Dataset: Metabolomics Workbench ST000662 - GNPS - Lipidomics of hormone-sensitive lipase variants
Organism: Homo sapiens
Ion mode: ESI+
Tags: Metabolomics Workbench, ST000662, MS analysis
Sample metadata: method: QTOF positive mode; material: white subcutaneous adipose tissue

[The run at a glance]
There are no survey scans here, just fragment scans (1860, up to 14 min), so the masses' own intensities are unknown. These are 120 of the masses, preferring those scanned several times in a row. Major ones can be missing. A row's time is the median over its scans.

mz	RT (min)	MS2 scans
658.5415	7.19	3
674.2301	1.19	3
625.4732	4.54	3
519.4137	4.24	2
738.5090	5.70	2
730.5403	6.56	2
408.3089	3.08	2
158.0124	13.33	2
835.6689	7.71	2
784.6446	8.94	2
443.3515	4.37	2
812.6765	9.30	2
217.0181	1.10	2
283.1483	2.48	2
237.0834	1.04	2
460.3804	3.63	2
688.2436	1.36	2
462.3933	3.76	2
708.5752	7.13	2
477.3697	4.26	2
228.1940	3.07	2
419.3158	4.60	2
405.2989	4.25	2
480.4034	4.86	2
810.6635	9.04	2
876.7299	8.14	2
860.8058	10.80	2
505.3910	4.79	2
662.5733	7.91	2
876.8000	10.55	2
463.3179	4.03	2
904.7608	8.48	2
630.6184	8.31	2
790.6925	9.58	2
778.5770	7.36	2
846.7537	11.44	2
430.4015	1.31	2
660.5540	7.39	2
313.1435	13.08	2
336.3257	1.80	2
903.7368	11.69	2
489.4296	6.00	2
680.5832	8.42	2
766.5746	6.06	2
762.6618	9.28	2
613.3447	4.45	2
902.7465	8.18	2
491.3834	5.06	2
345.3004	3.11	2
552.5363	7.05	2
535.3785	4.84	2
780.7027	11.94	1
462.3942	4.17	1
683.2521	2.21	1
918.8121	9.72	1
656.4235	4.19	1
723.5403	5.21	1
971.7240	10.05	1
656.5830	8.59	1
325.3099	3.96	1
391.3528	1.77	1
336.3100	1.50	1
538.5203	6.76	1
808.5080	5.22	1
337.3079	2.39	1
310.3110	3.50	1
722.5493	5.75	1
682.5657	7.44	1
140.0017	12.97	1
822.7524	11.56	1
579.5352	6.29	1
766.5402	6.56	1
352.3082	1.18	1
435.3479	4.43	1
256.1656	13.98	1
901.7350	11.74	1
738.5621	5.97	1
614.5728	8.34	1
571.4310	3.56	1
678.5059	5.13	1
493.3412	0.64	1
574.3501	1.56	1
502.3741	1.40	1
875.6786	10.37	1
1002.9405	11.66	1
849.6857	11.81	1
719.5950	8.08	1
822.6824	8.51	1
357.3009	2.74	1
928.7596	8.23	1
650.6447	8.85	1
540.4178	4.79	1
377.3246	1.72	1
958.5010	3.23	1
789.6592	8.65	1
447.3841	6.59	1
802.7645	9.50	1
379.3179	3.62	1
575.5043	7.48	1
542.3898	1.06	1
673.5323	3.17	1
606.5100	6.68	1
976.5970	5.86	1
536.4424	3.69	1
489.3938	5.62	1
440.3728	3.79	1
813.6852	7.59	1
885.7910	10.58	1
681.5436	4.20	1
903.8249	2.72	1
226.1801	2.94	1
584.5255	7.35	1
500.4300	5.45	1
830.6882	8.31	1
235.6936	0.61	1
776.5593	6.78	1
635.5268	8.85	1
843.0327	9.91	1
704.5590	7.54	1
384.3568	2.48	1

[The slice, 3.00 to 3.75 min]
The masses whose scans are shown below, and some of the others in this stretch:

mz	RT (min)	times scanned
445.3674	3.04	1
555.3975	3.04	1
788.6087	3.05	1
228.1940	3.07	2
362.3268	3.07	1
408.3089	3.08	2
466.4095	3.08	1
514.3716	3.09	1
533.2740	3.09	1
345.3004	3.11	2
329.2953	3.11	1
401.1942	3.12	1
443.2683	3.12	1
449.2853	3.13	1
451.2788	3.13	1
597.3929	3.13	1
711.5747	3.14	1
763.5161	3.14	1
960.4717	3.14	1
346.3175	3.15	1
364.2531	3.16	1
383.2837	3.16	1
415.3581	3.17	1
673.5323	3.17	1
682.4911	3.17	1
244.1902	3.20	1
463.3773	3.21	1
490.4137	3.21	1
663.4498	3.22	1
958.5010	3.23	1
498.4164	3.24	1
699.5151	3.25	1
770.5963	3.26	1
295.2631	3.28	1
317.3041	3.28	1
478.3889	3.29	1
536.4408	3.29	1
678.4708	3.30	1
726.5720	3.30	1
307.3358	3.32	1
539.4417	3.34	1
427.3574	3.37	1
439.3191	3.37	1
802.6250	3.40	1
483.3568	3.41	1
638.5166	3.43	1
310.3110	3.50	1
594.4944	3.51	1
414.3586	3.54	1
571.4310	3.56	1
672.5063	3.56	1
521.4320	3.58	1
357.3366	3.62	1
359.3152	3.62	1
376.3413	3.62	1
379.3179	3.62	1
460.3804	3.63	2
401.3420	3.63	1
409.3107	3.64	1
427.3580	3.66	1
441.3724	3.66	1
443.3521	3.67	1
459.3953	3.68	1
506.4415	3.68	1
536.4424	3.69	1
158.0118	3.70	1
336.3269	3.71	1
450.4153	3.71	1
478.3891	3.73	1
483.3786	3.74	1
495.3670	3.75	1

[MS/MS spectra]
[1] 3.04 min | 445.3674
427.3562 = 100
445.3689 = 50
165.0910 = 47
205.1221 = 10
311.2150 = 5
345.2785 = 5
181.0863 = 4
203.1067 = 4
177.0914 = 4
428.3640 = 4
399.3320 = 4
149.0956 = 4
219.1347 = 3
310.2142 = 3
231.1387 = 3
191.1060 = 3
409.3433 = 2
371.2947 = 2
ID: Ion formula C29H49O3+; adduct and structure open. Likely class: Prenol lipids.
Fragment ions:
- m/z 445.3689 C29H49O3+ precursor
- m/z 427.3562 C29H47O2+ (H2O lost)
- m/z 345.2785 C23H37O2+
- m/z 205.1221 C13H17O2+
- m/z 203.1067 C13H15O2+
- m/z 181.0863 C10H13O3+
- m/z 165.0910 C10H13O2+

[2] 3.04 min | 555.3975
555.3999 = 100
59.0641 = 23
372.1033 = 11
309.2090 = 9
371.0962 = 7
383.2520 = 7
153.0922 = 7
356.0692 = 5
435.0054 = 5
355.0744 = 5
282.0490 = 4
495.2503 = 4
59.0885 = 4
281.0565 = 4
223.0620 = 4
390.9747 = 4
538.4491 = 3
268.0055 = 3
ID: Small ions: 153.0922 C9H13O2+.

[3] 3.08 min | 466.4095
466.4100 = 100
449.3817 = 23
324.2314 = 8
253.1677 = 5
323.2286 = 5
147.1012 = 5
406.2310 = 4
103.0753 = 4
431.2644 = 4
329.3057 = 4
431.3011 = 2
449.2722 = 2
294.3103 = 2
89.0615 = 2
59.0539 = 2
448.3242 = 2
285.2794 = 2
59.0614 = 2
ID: Ion formula C25H56NO6+; adduct and structure open. A better scan would help confirm this.

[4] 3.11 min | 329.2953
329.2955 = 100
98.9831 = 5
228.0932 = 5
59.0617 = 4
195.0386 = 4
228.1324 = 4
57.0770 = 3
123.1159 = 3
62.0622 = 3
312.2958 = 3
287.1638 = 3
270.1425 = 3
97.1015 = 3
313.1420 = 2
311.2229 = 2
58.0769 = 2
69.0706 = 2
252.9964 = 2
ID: Small ions: 97.1015 C7H13+, 69.0706 C5H9+.

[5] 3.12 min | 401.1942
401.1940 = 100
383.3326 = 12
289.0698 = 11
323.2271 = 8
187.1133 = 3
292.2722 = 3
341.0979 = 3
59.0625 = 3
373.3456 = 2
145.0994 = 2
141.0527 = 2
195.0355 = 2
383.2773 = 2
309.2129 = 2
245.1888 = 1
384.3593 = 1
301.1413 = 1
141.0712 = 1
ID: C21H30NaO6+; most likely C21H30O6 as [M+Na]+. No structure assigned.

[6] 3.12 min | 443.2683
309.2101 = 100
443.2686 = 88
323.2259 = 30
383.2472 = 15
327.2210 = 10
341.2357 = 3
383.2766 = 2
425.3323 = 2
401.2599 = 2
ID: Losses from the precursor: C2H4O2 to 383.2472. Ranked ion formulas (unconfirmed): C21H39N4O4S+ 0.10.

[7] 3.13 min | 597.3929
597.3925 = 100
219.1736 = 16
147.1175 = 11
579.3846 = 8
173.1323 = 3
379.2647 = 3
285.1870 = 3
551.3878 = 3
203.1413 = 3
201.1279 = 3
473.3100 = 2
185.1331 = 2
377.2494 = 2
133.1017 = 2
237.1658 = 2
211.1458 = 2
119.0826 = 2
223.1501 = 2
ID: Tentative composition C40H53O4+. Likely class: Prenol lipids.
Fragment ions:
- m/z 597.3925 C40H53O4+ precursor
- m/z 579.3846 C40H51O3+ (H2O lost)
- m/z 551.3878 C39H51O2+ (CH2O2 lost)
- m/z 379.2647 C26H35O2+
- m/z 377.2494 C26H33O2+
- m/z 285.1870 C19H25O2+
- m/z 237.1658 C18H21+
- m/z 223.1501 C17H19+
- m/z 219.1736 C15H23O+
- m/z 201.1279 C14H17O+
- m/z 185.1331 C14H17+
- m/z 173.1323 C13H17+
- m/z 147.1175 C11H15+
- m/z 133.1017 C10H13+

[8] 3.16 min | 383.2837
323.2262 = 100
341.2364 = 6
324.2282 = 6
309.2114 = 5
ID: Ranked ion formulas (unconfirmed): C20H39N4OS+ 0.54. Top candidate: [M+H]+ of C20H38N4OS. Assuming C20H39N4OS+: peaks explained: 341.2364 C17H33N4OS+, 323.2262 C17H31N4S+, 309.2114 C16H29N4S+.

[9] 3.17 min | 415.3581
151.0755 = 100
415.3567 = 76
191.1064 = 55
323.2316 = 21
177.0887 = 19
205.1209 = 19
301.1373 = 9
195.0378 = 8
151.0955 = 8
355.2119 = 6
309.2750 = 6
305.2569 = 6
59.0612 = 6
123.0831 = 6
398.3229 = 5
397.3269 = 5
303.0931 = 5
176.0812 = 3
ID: Small ions: 59.0612 C2H7N2+. Ranked ion formulas (unconfirmed): C28H47O2+ 0.24.

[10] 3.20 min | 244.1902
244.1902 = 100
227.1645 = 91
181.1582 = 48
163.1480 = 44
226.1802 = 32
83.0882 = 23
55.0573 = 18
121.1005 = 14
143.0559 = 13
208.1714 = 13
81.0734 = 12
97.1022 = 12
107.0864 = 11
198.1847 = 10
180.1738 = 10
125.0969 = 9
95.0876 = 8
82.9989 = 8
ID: Ion formula C13H26NO3+; adduct and structure open.
Structure candidates for C13H25NO3 [M+H]+, most likely first:
- 13-amino-13-oxotridecanoic acid, NC(=O)CCCCCCCCCCCC(=O)O (in silico) 0.11
- none of these 0.89
Fragment ions:
- m/z 244.1902 C13H26NO3+ precursor
- m/z 227.1645 C13H23O3+ (NH3 lost)
- m/z 226.1802 C13H24NO2+ (H2O lost)
- m/z 208.1714 C13H22NO+ (2 H2O lost)
- m/z 198.1847 C12H24NO+ (CH2O2 lost)
- m/z 181.1582 C12H21O+ (CH5NO2 lost)
- m/z 163.1480 C12H19+
- m/z 125.0969 C8H13O+
- m/z 107.0864 C8H11+
- m/z 97.1022 C7H13+

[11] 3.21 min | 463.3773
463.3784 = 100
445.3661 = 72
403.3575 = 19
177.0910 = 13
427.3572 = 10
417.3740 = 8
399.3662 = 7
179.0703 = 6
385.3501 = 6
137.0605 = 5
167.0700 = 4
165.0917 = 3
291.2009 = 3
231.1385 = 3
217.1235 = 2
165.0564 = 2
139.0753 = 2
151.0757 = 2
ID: C29H51O4+; most likely C29H50O4 as [M+H]+. No structure assigned.
Structure candidates for C29H50O4 [M+H]+, most likely first:
- CC1=C(C)C(=O)C2(CCC(C)(O)CCCC(C)CCCC(C)CCCC(C)C)OC2(C)C1=O 0.12
- Alpha-Tocospiro A, CC(=O)C1(O)C(C)=C(C)C(=O)C12CCC(C)(CCCC(C)CCCC(C)CCCC(C)C)O2 0.11
- CC1=C(CCC(C)(O)CCCC(C)CCCC(C)CCCC(C)C)C(=O)C2(C)OC2(C)C1=O 0.11
- CC(=O)C12OC(C)(CCCC(C)CCCC(C)CCCC(C)C)CCC1(O)C(=O)C(C)=C2C 0.05
- CC1=C2CCC(C)(CCCC(C)CCCC(C)CCCC(C)C)OC23OC3(C)C(C)(O)C1=O 0.03
- none of these 0.58
Fragment ions:
- m/z 463.3784 C29H51O4+ precursor
- m/z 445.3661 C29H49O3+ (H2O lost)
- m/z 427.3572 C29H47O2+ (2 H2O lost)
- m/z 417.3740 C28H49O2+ (CH2O2 lost)
- m/z 403.3575 C27H47O2+ (C2H4O2 lost)
- m/z 179.0703 C10H11O3+
- m/z 177.0910 C11H13O2+
- m/z 167.0700 C9H11O3+
- m/z 165.0917 C10H13O2+
- m/z 137.0605 C8H9O2+

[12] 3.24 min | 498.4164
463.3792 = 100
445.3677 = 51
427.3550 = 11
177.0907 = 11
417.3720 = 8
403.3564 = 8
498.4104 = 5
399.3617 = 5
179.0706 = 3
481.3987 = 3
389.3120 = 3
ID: C29H56NO5+; most likely C29H52O5 as [M+NH4]+. No structure assigned.
Fragment ions:
- m/z 463.3792 C29H51O4+ (H2O + NH3 lost)
- m/z 445.3677 C29H49O3+ (2 H2O + NH3 lost)
- m/z 417.3720 C28H49O2+
- m/z 403.3564 C27H47O2+
- m/z 399.3617 C28H47O+
- m/z 177.0907 C11H13O2+

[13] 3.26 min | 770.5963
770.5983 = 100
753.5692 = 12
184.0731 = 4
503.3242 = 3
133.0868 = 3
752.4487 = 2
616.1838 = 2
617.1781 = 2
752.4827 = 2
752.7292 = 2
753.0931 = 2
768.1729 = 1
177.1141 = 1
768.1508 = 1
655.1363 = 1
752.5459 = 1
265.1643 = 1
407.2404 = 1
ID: Losses from the precursor: NH3 to 753.5692. Small ions: 133.0868 C6H13O3+. Commonly read as 133.0868 (polyethylene glycol unit), though other structures fit.

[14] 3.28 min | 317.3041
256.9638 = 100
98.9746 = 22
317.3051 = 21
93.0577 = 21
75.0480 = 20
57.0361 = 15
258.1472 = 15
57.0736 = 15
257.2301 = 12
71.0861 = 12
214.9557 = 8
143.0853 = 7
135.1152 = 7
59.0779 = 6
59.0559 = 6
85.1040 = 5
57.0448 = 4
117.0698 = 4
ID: Tentative composition C19H41O3+. Much of the strong signal is not assigned to this ion.

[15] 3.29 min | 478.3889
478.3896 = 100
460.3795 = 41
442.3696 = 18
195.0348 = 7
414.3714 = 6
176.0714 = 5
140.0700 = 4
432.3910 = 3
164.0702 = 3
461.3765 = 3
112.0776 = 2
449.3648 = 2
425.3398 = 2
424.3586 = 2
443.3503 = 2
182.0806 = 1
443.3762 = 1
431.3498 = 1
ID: Ion formula C29H52NO4+; adduct and structure open.
Fragment ions:
- m/z 478.3896 C29H52NO4+ precursor
- m/z 460.3795 C29H50NO3+ (H2O lost)
- m/z 449.3648 C28H49O4+ (CH3N lost)
- m/z 442.3696 C29H48NO2+ (2 H2O lost)
- m/z 424.3586 C29H46NO+ (3 H2O lost)
- m/z 176.0714 C10H10NO2+
- m/z 164.0702 C9H10NO2+
- m/z 140.0700 C7H10NO2+

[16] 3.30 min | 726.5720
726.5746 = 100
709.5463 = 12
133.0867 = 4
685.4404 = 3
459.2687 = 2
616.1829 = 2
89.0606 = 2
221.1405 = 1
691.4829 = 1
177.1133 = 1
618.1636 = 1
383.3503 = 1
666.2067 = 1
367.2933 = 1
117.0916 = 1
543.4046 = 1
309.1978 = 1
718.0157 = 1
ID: Tentative composition C38H80NO11+.
Structure candidates for C38H76O11 [M+NH4]+, most likely first:
- CCCCCCCCC=CCCCCCCCCOCCOCCOCCOCCOCCOCCOCCOCCOCCOCCO 0.36
- none of these 0.64
Fragment ions:
- m/z 726.5746 C38H80NO11+ precursor
- m/z 709.5463 C38H77O11+ (NH3 lost)
- m/z 117.0916 C6H13O2+

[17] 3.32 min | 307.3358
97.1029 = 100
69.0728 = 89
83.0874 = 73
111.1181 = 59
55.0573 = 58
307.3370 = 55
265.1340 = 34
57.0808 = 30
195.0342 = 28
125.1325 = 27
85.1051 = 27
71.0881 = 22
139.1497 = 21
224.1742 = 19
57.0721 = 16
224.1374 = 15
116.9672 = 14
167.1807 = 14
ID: Small ions: 167.1807 C12H23+, 125.1325 C9H17+.

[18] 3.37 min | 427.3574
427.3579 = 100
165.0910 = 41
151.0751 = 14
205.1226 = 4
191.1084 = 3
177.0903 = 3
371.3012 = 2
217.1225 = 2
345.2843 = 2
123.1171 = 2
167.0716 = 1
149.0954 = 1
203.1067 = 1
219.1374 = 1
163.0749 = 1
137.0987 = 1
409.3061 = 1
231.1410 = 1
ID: Ion formula C29H47O2+; adduct and structure open.
Structure candidates for C29H46O2 [M+H]+, most likely first:
- CC(C)=CCCC(C)=CCCC(C)CCCC1(C)CCc2c(C)c(O)c(C)c(C)c2O1 0.45
- CCCCCC=CCC=CCCCCCCCC1(C)CCc2cc(O)c(C)c(C)c2O1 0.05
- C=CC(C(C)CCC=C(C)CCCC(C)C)C1(C)CCc2c(C)c(O)c(C)c(C)c2O1 0.03
- none of these 0.47
Fragment ions:
- m/z 427.3579 C29H47O2+ precursor
- m/z 217.1225 C14H17O2+
- m/z 205.1226 C13H17O2+
- m/z 165.0910 C10H13O2+
- m/z 151.0751 C9H11O2+

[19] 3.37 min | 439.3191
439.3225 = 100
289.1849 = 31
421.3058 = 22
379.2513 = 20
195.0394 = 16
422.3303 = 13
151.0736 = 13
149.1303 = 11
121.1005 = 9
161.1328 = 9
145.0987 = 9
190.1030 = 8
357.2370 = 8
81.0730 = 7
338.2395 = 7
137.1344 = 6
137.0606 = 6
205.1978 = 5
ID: Tentative composition C27H44NaO3+. Another ion of the same compound would help confirm this.

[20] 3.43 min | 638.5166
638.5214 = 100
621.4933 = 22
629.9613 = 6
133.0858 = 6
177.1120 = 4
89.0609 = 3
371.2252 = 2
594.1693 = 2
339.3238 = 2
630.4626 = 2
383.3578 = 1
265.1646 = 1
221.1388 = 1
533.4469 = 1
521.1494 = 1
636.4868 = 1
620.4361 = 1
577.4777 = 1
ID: Losses from the precursor: NH3 to 621.4933. Small ions: 89.0609 C4H9O2+.

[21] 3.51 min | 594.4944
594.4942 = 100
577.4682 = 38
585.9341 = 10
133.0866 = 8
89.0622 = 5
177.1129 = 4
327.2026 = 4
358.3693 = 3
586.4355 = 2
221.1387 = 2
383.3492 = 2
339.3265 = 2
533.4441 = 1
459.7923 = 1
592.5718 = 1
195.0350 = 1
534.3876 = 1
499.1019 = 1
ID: Losses from the precursor: NH3 to 577.4682. Ranked ion formulas (unconfirmed): C32H68NO8+ 0.88. Top candidate: [M+NH4]+ of C32H64O8. Assuming C32H68NO8+: peaks explained: 577.4682 C32H65O8+, 358.3693 C22H48NO2+, 327.2026 C14H31O8+.

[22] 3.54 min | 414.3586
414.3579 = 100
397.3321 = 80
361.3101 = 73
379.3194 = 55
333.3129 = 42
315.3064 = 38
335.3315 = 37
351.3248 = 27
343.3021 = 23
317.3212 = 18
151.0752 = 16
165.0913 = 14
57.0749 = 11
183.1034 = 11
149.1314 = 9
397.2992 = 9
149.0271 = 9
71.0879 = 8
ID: C24H48NO4+; most likely C24H44O4 as [M+NH4]+. No structure assigned.
Fragment ions:
- m/z 414.3579 C24H48NO4+ precursor
- m/z 397.3321 C24H45O4+ (NH3 lost)
- m/z 361.3101 C24H41O2+ (2 H2O + NH3 lost)
- m/z 351.3248 C23H43O2+ (CH5NO2 lost)
- m/z 343.3021 C24H39O+
- m/z 335.3315 C23H43O+ (CH5NO3 lost)
- m/z 317.3212 C23H41+
- m/z 315.3064 C23H39+
- m/z 165.0913 C10H13O2+
- m/z 151.0752 C9H11O2+

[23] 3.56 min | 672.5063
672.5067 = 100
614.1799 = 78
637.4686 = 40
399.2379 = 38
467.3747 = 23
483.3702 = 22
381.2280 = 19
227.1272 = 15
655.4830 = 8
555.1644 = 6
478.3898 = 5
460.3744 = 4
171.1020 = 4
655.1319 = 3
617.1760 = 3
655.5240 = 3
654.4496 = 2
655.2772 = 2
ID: Ion formula C37H70NO9+; adduct and structure open. Likely class: Glycerolipids.
Fragment ions:
- m/z 672.5067 C37H70NO9+ precursor
- m/z 655.4830 C37H67O9+ (NH3 lost)
- m/z 637.4686 C37H65O8+ (H2O + NH3 lost)
- m/z 483.3702 C28H51O6+
- m/z 478.3898 C29H52NO4+
- m/z 467.3747 C28H51O5+
- m/z 399.2379 C21H35O7+
- m/z 227.1272 C12H19O4+
- m/z 171.1020 C9H15O3+

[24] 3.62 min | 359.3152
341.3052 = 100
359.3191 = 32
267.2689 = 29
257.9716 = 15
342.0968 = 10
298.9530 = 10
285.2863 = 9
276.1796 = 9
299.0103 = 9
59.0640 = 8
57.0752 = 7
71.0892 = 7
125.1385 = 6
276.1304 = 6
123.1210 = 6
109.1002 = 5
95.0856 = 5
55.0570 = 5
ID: Tentatively the lipid MG 18:0 (C21H42O4, [M+H]+). A better scan would help confirm this.
Fragment ions:
- m/z 359.3191 C21H43O4+ precursor
- m/z 341.3052 C21H41O3+ (H2O lost)
- m/z 267.2689 C18H35O+ (C3H8O3 lost)
- m/z 95.0856 C7H11+

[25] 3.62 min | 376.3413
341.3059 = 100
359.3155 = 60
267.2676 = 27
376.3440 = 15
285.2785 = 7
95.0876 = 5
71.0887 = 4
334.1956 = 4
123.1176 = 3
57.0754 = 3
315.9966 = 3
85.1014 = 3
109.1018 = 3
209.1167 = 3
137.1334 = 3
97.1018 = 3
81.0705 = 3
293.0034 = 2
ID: Comes out with scan 24, and the two masses fit one molecule, C21H42O4, as [M+H]+ there and [M+NH4]+ here. So this ion is probably C21H46NO4+.
Fragment ions:
- m/z 376.3440 C21H46NO4+ precursor
- m/z 359.3155 C21H43O4+ (NH3 lost)
- m/z 341.3059 C21H41O3+ (H2O + NH3 lost)
- m/z 285.2785 C18H37O2+ (C3H9NO2 lost)
- m/z 267.2676 C18H35O+

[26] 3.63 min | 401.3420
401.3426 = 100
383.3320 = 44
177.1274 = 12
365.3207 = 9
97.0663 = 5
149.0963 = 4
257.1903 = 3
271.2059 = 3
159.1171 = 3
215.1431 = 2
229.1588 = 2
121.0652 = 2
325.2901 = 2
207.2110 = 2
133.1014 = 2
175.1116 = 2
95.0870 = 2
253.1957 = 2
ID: Ion formula C27H45O2+; adduct and structure open.
Fragment ions:
- m/z 401.3426 C27H45O2+ precursor
- m/z 383.3320 C27H43O+ (H2O lost)
- m/z 365.3207 C27H41+ (2 H2O lost)
- m/z 325.2901 C24H37+ (C3H8O2 lost)
- m/z 271.2059 C19H27O+
- m/z 257.1903 C18H25O+
- m/z 229.1588 C16H21O+
- m/z 215.1431 C15H19O+
- m/z 207.2110 C15H27+
- m/z 177.1274 C12H17O+
- m/z 175.1116 C12H15O+
- m/z 159.1171 C12H15+
- m/z 149.0963 C10H13O+
- m/z 133.1014 C10H13+
- m/z 121.0652 C8H9O+

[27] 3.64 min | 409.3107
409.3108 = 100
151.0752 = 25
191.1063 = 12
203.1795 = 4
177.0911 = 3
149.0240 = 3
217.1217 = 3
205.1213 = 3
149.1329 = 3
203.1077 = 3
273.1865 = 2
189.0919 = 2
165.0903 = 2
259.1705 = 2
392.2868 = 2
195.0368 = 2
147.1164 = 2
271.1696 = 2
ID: Tentative composition C28H41O2+. Likely class: Prenol lipids.
Fragment ions:
- m/z 409.3108 C28H41O2+ precursor
- m/z 273.1865 C18H25O2+
- m/z 271.1696 C18H23O2+
- m/z 259.1705 C17H23O2+
- m/z 217.1217 C14H17O2+
- m/z 203.1795 C15H23+
- m/z 203.1077 C13H15O2+
- m/z 191.1063 C12H15O2+
- m/z 189.0919 C12H13O2+
- m/z 177.0911 C11H13O2+
- m/z 151.0752 C9H11O2+
- m/z 149.1329 C11H17+
- m/z 147.1164 C11H15+

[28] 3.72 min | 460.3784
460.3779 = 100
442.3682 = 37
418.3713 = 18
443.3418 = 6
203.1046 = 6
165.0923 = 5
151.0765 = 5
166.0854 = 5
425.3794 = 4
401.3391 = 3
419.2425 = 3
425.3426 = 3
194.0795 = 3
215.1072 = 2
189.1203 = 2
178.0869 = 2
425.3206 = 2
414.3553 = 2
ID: Tentative composition C29H50NO3+.
Fragment ions:
- m/z 460.3779 C29H50NO3+ precursor
- m/z 442.3682 C29H48NO2+ (H2O lost)
- m/z 425.3426 C29H45O2+ (H2O + NH3 lost)
- m/z 418.3713 C27H48NO2+ (C2H2O lost)
- m/z 215.1072 C14H15O2+
- m/z 178.0869 C10H12NO2+
- m/z 165.0923 C10H13O2+
- m/z 151.0765 C9H11O2+

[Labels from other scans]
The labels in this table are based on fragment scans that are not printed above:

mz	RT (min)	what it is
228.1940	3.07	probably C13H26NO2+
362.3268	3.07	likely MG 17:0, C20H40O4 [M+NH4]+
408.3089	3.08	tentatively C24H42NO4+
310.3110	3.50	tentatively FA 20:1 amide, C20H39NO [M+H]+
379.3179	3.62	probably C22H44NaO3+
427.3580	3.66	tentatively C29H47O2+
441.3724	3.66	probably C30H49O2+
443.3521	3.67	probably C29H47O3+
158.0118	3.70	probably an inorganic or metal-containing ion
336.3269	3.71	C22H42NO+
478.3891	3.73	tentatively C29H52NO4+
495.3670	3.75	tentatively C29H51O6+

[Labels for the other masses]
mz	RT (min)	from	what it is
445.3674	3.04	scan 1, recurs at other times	C29H49O3+ (perhaps background, or a peak's tail)
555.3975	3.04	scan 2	unlabelled
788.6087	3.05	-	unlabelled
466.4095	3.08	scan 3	probably C25H56NO6+
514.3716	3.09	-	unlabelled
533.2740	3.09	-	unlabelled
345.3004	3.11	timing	probably [M+H]+ of the molecule that gives 362.3268 (likely MG 17:0)
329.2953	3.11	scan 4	unlabelled
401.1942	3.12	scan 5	probably C21H30O6 [M+Na]+
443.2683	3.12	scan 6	unlabelled
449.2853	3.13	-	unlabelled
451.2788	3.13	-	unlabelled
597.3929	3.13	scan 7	tentatively C40H53O4+
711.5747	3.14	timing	probably [2M+Na]+ of the molecule that gives 362.3268 (likely MG 17:0)
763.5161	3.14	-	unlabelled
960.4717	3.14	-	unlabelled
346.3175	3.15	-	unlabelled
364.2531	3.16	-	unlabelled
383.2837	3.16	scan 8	unlabelled
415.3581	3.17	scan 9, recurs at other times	unlabelled (perhaps background, or a peak's tail)
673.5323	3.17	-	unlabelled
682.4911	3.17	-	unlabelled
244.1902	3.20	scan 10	C13H26NO3+
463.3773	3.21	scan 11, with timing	probably [M+H-H2O]+ of the molecule that gives 498.4164 (C29H52O5)
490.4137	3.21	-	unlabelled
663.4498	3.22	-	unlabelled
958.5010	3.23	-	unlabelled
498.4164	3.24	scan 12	probably C29H52O5 [M+NH4]+
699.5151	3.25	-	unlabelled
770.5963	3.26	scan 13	unlabelled
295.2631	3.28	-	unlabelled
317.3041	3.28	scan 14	tentatively C19H41O3+ (the spectrum may be mixed)
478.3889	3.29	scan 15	C29H52NO4+
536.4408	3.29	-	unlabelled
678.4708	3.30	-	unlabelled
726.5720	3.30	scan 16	tentatively C38H80NO11+
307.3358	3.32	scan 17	unlabelled
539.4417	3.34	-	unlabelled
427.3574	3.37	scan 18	C29H47O2+
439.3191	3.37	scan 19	tentatively C27H44NaO3+
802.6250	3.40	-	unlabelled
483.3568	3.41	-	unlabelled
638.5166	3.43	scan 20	unlabelled
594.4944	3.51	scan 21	unlabelled
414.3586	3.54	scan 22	probably C24H44O4 [M+NH4]+
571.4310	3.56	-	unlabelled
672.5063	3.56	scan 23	C37H70NO9+
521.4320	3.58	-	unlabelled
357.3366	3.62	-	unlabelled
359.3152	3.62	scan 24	tentatively MG 18:0, C21H42O4 [M+H]+
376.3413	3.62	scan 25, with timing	probably [M+NH4]+ of the molecule that gives 359.3152 (tentatively MG 18:0)
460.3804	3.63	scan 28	tentatively C29H50NO3+
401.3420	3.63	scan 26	C27H45O2+
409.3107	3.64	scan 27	tentatively C28H41O2+
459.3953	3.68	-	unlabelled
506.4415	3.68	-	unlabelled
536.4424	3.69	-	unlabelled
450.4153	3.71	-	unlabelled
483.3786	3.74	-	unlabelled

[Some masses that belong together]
- At 3.07 min, 3 masses probably come from one molecule, likely MG 17:0 (C20H40O4): 362.3268 [M+NH4]+, 345.3004 [M+H]+ and 711.5747 [2M+Na]+.
- At 3.24 min, 2 masses probably come from one molecule, C29H52O5: 498.4164 [M+NH4]+ and 463.3773 [M+H-H2O]+.
- At 3.62 min, 2 masses probably come from one molecule, tentatively MG 18:0 (C21H42O4): 359.3152 [M+H]+ and 376.3413 [M+NH4]+.